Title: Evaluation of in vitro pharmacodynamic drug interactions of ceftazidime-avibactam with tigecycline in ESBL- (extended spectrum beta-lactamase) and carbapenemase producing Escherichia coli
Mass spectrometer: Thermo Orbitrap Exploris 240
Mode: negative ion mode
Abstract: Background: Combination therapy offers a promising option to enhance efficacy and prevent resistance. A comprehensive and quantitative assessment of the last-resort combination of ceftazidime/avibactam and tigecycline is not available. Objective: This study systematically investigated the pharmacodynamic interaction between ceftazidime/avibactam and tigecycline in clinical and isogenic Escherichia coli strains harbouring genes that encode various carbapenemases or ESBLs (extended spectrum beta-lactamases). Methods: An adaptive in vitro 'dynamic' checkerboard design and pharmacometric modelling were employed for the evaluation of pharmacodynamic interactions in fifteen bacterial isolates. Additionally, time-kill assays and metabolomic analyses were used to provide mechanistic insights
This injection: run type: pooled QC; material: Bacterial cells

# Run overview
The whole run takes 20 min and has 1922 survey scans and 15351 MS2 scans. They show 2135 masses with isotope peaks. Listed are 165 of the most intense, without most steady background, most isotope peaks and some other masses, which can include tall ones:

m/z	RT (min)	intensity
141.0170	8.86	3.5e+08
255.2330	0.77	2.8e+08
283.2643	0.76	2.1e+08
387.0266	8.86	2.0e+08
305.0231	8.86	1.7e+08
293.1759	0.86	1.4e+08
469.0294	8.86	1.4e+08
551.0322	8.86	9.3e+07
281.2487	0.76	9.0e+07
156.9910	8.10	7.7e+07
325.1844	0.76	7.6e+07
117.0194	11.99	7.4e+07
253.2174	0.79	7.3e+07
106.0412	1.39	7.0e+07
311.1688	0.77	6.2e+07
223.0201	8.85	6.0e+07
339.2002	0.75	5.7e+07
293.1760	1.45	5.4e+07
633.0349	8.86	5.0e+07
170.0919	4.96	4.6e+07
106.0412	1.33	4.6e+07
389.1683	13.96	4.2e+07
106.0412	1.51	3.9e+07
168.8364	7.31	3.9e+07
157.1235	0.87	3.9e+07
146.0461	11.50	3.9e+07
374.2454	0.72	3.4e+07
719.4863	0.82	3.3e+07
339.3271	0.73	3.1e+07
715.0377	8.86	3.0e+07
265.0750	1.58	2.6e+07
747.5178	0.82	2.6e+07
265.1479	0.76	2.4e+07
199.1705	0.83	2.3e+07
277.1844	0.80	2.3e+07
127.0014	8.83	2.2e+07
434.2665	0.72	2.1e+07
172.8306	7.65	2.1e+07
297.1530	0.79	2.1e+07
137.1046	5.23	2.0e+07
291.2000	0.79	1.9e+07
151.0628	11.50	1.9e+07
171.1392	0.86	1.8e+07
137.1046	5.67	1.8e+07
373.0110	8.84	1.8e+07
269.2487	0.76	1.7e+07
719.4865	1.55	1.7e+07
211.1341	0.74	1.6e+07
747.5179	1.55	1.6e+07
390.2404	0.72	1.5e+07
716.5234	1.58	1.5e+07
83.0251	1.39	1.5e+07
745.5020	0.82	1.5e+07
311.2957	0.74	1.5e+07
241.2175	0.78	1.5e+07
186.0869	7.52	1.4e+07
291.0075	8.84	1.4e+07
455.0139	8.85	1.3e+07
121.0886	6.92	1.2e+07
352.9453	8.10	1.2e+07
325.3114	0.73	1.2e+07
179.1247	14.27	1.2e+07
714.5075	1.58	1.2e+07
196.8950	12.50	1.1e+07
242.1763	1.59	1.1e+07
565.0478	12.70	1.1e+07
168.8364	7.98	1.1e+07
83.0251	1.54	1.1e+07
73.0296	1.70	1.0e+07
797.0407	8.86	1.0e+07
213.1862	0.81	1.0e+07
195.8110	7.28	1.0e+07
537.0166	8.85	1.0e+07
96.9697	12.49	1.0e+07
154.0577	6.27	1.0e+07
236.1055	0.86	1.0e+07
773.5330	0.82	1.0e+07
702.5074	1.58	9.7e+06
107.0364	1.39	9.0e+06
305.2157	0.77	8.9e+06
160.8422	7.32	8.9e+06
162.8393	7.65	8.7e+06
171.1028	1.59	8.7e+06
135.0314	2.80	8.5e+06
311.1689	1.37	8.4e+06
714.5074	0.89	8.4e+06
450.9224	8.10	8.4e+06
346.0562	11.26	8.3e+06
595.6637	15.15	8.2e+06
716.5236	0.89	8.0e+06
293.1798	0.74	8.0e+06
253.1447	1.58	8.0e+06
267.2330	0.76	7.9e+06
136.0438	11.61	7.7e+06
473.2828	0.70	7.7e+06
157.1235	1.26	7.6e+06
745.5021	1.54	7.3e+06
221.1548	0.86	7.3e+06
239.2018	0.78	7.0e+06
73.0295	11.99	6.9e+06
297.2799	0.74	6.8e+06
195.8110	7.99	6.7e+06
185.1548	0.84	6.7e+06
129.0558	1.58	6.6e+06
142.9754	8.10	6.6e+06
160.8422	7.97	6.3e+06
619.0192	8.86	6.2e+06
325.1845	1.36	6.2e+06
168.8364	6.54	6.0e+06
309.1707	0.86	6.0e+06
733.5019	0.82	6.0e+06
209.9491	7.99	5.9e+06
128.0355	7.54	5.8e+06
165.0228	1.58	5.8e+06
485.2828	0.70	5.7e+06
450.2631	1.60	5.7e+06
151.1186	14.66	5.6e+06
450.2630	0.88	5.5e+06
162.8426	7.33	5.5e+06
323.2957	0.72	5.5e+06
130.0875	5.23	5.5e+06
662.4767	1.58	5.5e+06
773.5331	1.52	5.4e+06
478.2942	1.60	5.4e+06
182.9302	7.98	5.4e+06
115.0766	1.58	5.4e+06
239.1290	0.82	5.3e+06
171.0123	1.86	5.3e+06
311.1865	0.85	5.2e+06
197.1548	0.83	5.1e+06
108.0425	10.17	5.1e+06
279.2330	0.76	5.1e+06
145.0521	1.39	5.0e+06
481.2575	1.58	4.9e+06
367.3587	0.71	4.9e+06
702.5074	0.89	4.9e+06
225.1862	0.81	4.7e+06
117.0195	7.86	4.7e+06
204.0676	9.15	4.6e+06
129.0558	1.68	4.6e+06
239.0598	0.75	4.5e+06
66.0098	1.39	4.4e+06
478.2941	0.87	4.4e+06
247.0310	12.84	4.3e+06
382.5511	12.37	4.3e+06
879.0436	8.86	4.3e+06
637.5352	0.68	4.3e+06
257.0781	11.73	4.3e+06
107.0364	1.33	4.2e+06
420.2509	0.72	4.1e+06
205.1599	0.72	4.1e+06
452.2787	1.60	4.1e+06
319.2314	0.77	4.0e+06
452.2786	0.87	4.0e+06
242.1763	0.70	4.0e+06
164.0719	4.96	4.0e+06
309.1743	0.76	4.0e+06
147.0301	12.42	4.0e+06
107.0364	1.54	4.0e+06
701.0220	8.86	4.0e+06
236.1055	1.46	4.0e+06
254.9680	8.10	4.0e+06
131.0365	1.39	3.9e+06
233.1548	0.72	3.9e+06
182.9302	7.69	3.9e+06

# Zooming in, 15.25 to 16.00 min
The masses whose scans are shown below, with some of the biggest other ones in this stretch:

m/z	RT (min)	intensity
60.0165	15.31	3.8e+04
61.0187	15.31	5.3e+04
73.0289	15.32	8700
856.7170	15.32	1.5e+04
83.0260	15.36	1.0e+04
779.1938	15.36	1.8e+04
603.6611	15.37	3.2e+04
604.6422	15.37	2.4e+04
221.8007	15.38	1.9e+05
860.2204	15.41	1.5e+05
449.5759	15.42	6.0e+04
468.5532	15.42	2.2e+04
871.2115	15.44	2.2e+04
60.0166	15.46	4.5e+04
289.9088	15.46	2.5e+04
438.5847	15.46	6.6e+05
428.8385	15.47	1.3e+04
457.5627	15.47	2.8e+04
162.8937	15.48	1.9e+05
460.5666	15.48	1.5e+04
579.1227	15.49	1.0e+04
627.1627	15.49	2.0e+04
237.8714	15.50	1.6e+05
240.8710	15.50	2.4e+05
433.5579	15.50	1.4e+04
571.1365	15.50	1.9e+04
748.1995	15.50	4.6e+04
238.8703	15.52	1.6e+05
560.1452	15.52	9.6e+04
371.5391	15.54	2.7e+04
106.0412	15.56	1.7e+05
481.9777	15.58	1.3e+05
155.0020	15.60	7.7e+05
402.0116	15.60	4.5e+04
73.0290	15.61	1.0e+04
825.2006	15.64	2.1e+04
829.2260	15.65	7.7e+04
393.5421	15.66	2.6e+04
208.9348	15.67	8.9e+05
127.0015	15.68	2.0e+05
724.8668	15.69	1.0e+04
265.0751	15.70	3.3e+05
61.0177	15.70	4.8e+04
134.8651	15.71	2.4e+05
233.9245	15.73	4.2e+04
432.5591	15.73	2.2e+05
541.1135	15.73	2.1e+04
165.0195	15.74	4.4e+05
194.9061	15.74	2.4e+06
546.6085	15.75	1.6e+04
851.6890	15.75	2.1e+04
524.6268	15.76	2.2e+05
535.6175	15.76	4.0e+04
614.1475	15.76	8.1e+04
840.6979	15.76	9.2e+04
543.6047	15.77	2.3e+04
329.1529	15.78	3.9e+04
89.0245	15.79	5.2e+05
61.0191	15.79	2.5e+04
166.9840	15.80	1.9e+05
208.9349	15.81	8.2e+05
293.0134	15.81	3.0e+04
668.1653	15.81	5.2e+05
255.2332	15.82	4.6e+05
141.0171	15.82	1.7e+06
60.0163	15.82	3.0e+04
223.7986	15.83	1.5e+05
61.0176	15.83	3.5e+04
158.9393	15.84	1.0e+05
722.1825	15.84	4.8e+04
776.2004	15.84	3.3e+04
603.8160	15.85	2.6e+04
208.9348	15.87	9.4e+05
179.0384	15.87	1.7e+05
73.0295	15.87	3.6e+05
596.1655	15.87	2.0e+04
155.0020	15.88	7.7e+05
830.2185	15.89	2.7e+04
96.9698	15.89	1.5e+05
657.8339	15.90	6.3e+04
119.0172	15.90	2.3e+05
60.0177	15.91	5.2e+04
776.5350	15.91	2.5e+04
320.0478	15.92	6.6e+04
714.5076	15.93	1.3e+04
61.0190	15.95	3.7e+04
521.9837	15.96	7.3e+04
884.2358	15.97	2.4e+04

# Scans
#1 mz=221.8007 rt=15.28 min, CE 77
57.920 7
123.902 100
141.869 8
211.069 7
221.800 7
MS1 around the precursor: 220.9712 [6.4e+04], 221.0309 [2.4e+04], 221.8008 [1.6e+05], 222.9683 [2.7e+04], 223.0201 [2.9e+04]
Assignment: Likely inorganic or metal-containing ion.

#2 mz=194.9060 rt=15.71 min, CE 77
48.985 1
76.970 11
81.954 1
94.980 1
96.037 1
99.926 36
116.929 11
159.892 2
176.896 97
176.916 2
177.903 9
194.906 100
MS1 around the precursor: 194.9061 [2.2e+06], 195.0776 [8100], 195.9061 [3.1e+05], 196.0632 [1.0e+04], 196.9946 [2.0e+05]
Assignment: Likely inorganic or metal-containing ion.

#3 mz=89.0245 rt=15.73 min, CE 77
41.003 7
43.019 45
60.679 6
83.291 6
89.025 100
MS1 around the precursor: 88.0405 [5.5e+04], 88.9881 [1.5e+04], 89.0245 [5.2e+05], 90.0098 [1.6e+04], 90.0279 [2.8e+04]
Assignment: Composition C3H5O3-; not identified further.
Peaks:
  89.025: precursor
  43.019: C2H3O- loss of CH2O2
  41.003: C2HO- loss of CH4O2

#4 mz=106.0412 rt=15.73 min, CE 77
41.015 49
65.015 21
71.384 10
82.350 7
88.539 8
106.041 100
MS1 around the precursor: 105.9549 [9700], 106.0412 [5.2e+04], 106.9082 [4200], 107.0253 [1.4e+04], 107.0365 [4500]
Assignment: Ion C5H4N3-, likely [M-H]- of C5H5N3; structure open.
Ranked candidates for C5H5N3 [M-H]-:
  0.10 5-ethynyl-1H-imidazol-2-amine, C#Cc1cnc(N)[nH]1
  0.04 CC(CC#N)=NC#N (in silico)
  0.86 other
Peaks:
  106.041: precursor
  65.015: C3HN2- loss of C2H3N

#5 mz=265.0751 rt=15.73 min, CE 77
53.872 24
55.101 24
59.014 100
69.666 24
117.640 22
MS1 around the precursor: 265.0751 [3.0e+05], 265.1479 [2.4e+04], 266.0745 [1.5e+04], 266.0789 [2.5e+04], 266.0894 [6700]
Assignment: Ion formula probably C10H17O6S-. A better scan would help confirm this.
Peaks:
  59.014: C2H3O2-

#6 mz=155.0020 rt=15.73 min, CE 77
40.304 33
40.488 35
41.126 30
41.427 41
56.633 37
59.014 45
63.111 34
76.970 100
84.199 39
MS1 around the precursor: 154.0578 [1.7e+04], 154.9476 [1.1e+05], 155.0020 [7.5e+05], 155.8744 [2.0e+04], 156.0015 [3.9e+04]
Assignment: Ion formula probably C3H7O5S-.

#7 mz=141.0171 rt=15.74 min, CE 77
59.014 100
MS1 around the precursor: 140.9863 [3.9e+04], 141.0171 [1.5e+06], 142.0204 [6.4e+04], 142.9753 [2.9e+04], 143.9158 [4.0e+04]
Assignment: Ion formula probably C4H6NaO4-. This ion alone may not settle the call.
Peaks:
  59.014: C2H3O2- loss of C2H3NaO2

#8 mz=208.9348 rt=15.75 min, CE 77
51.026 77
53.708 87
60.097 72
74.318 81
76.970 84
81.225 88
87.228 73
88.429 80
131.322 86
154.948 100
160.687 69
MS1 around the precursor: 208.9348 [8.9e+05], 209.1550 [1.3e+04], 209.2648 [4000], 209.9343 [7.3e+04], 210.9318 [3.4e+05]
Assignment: Ion formula probably C5H3Cl2N2OS-. A better scan would help confirm this. Some main peaks are unassigned, so the spectrum may be mixed.

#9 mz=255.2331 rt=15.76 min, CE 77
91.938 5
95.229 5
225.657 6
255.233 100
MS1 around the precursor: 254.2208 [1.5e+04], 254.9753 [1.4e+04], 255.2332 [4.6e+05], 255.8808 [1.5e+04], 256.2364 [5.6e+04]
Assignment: Composition C16H31O2-; not identified further. A better scan would help confirm this.

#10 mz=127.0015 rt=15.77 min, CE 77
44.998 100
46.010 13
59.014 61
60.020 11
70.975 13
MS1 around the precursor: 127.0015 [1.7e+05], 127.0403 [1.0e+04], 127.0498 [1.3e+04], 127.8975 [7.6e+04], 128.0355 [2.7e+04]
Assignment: Probably not a sample metabolite as such: salt cluster ion, C3H4O4Na-. A better scan would help confirm this.

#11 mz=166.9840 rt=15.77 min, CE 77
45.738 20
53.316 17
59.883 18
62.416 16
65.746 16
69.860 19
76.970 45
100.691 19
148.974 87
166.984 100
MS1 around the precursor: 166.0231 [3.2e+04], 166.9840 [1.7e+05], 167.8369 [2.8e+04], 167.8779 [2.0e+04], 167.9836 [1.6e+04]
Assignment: Likely inorganic or metal-containing ion.

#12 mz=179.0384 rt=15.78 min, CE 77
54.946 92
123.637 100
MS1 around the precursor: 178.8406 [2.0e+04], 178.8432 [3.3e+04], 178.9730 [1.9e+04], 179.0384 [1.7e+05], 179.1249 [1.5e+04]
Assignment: Likely inorganic or metal-containing ion. A better scan would help confirm this.

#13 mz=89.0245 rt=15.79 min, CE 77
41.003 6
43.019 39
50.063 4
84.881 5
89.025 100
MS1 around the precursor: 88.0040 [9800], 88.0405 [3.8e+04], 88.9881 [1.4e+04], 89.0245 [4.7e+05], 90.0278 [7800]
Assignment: Composition C3H5O3-; not identified further.
Peaks:
  89.025: precursor
  43.019: C2H3O- loss of CH2O2
  41.003: C2HO- loss of CH4O2

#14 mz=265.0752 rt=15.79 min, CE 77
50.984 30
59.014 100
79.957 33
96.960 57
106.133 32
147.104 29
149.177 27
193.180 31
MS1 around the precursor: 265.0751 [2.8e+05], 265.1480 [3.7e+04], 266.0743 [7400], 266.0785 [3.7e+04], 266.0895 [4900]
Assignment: Ion formula probably C10H17O6S-. A better scan would help confirm this.
Peaks:
  96.960: HO4S-
  59.014: C2H3O2-

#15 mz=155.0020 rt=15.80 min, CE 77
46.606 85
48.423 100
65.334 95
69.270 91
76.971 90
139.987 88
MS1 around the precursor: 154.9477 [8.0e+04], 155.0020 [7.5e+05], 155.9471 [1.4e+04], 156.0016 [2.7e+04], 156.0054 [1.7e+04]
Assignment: Ion formula probably C3H7O5S-. A better scan would help confirm this.

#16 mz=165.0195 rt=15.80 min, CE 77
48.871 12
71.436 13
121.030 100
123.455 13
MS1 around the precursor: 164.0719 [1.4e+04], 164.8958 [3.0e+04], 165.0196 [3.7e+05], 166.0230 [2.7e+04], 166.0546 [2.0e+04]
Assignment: Ion C8H5O4-, likely [M-H]- of C8H6O4; structure open. A better scan would help confirm this.
Peaks:
  121.030: C7H5O2- loss of CO2

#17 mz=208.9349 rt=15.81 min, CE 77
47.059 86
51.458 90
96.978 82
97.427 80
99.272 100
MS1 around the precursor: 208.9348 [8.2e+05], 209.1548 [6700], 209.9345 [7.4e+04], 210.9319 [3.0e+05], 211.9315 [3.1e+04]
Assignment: Ion formula probably C5H3Cl2N2OS-. A better scan would help confirm this. Some main peaks are unassigned, so the spectrum may be mixed.

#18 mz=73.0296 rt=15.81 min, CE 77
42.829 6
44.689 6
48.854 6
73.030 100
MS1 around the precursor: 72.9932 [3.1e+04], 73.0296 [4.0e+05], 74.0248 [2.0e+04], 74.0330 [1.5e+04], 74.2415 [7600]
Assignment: Composition C3H5O2-; not identified further. A better scan would help confirm this.

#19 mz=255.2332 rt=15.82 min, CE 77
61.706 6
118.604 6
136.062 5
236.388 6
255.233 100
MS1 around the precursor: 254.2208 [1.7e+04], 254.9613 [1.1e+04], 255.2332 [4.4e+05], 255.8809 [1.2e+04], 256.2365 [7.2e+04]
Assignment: Composition C16H31O2-; not identified further. A better scan would help confirm this.

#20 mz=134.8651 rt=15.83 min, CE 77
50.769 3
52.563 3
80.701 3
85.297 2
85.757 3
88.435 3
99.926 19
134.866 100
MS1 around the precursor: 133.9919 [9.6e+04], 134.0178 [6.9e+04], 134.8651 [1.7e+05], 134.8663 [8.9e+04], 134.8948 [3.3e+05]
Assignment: Likely inorganic or metal-containing ion. A better scan would help confirm this. The spectrum may be mixed.

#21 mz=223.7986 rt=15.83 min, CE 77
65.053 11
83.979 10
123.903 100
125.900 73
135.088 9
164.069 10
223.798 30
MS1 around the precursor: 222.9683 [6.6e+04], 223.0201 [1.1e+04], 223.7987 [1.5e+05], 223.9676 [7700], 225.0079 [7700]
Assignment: Likely inorganic or metal-containing ion. A better scan would help confirm this.

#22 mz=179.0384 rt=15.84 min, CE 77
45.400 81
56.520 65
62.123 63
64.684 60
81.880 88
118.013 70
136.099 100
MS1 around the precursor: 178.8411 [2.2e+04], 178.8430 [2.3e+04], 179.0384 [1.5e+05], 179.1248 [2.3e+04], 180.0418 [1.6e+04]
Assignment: Likely inorganic or metal-containing ion. A better scan would help confirm this.

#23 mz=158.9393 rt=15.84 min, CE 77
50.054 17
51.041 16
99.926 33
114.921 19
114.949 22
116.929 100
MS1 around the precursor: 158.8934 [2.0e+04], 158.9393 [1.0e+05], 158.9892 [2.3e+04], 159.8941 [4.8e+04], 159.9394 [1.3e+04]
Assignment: Likely metal adduct ion.

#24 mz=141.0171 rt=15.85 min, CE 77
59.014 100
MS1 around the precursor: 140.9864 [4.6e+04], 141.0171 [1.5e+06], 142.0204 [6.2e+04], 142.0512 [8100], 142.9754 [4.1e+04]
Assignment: Ion formula probably C4H6NaO4-. This ion alone may not settle the call.
Peaks:
  59.014: C2H3O2- loss of C2H3NaO2

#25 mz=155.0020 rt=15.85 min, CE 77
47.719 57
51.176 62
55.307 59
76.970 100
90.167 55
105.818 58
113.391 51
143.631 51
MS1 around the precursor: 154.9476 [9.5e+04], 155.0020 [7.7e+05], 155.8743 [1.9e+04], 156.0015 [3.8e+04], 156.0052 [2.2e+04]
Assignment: Ion formula probably C3H7O5S-. A better scan would help confirm this.

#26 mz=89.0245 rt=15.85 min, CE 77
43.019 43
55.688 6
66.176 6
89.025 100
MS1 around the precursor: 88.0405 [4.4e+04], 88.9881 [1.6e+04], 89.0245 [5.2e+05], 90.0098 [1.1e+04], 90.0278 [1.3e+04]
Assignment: Composition C3H5O3-; not identified further. A better scan would help confirm this.
Peaks:
  89.025: precursor
  43.019: C2H3O- loss of CH2O2

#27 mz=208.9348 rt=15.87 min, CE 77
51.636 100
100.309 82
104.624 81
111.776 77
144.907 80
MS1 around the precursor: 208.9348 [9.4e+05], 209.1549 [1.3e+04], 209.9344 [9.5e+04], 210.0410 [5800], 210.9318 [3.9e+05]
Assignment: Ion formula probably C5H3Cl2N2OS-. A better scan would help confirm this. Some main peaks are unassigned, so the spectrum may be mixed.

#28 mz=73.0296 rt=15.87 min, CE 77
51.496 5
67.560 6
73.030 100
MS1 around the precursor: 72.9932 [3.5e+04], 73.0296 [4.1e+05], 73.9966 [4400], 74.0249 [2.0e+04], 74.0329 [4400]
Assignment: Ion formula probably C3H5O2-. A better scan would help confirm this.

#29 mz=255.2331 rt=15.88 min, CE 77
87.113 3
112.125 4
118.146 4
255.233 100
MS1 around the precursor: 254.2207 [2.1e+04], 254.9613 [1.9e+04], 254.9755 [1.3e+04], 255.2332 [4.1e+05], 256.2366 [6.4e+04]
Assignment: Ion formula probably C16H31O2-.

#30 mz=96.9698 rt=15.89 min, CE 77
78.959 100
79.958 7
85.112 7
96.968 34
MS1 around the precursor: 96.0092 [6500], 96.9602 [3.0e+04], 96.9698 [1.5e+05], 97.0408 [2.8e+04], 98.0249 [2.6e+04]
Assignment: Composition H2O4P-; not identified further. May be an in-source fragment.
Peaks:
  78.959: O3P- loss of H2O

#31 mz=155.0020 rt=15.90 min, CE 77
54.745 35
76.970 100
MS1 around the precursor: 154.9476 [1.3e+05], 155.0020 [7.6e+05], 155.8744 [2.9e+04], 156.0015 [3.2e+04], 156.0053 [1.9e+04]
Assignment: Ion formula probably C3H7O5S-. A better scan would help confirm this.
Ranked candidates for C3H8O5S [M-H]-:
  0.08 methyl 2,2-dihydroxyethanesulfonate, COS(=O)(=O)CC(O)O
  0.03 LLQ, O=S(=O)(O)CC(O)CO
  0.89 other
Peaks:
  76.970: CHO2S- loss of C2H6O3

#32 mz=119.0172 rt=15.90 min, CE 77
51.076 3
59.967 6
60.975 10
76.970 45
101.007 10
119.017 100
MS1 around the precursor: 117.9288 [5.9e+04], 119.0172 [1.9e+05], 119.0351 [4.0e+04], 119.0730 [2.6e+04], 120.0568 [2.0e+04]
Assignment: Ion formula probably C4H7O2S-.
Peaks:
  119.017: precursor
  101.007: C4H5OS- loss of H2O
  76.970: CHO2S- loss of C3H6
  60.975: CHOS- loss of C3H6O

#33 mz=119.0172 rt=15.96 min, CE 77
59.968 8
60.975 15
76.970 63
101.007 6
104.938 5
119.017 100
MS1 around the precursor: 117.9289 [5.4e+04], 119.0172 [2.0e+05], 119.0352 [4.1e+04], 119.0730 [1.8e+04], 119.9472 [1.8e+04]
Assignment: Ion formula probably C4H7O2S-. Class: Sulfonyls.
Peaks:
  119.017: precursor
  101.007: C4H5OS- loss of H2O
  76.970: CHO2S- loss of C3H6
  60.975: CHOS- loss of C3H6O

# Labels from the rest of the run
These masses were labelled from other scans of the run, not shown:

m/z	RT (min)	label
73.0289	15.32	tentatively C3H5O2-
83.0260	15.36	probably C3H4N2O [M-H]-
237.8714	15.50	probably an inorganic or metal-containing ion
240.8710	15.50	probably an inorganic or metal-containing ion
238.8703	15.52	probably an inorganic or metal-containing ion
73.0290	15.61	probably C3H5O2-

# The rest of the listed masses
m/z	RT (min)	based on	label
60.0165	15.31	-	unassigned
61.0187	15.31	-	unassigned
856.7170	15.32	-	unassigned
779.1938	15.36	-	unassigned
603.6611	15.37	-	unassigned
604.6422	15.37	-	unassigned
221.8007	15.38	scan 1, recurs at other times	probably an inorganic or metal-containing ion (perhaps background, or a peak's tail)
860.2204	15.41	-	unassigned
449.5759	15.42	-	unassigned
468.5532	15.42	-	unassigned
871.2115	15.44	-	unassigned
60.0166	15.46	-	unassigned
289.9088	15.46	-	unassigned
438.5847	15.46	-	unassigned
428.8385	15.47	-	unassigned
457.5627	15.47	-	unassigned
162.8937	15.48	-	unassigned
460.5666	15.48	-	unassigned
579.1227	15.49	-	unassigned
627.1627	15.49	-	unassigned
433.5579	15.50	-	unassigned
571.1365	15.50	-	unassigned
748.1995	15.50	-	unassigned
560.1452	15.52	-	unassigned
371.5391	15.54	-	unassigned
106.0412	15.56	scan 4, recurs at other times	probably C5H5N3 [M-H]- (perhaps background, or a peak's tail)
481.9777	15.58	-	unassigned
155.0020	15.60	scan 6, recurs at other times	tentatively C3H7O5S- (perhaps background, or a peak's tail)
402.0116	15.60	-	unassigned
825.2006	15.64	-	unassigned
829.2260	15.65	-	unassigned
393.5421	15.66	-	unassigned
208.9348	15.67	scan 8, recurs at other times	tentatively C5H3Cl2N2OS- (the spectrum may be mixed) (perhaps background, or a peak's tail)
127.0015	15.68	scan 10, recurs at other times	probably a salt cluster ion (perhaps background, or a peak's tail)
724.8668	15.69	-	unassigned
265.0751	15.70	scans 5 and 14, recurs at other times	tentatively C10H17O6S- (perhaps background, or a peak's tail)
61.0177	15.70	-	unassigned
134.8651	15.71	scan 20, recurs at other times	probably an inorganic or metal-containing ion (perhaps background, or a peak's tail)
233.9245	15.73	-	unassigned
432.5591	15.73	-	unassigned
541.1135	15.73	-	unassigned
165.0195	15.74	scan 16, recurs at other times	probably C8H6O4 [M-H]- (perhaps background, or a peak's tail)
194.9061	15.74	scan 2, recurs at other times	probably an inorganic or metal-containing ion (perhaps background, or a peak's tail)
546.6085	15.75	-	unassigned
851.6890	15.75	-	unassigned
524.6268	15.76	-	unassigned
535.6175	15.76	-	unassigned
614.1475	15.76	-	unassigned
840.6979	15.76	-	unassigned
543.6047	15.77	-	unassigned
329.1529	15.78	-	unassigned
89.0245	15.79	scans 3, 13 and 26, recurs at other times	C3H5O3- (perhaps background, or a peak's tail)
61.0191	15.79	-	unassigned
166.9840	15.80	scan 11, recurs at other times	probably an inorganic or metal-containing ion (perhaps background, or a peak's tail)
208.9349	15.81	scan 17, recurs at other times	tentatively C5H3Cl2N2OS- (the spectrum may be mixed) (perhaps background, or a peak's tail)
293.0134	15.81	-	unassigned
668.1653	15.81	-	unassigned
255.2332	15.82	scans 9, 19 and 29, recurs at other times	probably C16H31O2- (perhaps background, or a peak's tail)
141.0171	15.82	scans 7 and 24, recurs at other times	tentatively C4H6NaO4- (perhaps background, or a peak's tail)
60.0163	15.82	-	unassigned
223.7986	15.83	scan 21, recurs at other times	probably an inorganic or metal-containing ion (perhaps background, or a peak's tail)
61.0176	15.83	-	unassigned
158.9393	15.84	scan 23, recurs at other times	probably a metal adduct ion (perhaps background, or a peak's tail)
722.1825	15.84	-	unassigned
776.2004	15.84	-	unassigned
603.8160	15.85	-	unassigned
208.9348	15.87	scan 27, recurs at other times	tentatively C5H3Cl2N2OS- (the spectrum may be mixed) (perhaps background, or a peak's tail)
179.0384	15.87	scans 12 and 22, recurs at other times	probably an inorganic or metal-containing ion (perhaps background, or a peak's tail)
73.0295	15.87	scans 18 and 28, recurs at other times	probably C3H5O2- (perhaps background, or a peak's tail)
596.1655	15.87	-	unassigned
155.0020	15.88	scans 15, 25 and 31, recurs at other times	tentatively C3H7O5S- (perhaps background, or a peak's tail)
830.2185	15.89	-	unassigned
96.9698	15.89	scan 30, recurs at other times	probably H2O4P- (perhaps background, or a peak's tail)
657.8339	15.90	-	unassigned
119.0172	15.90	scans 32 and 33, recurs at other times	tentatively C4H7O2S- (perhaps background, or a peak's tail)
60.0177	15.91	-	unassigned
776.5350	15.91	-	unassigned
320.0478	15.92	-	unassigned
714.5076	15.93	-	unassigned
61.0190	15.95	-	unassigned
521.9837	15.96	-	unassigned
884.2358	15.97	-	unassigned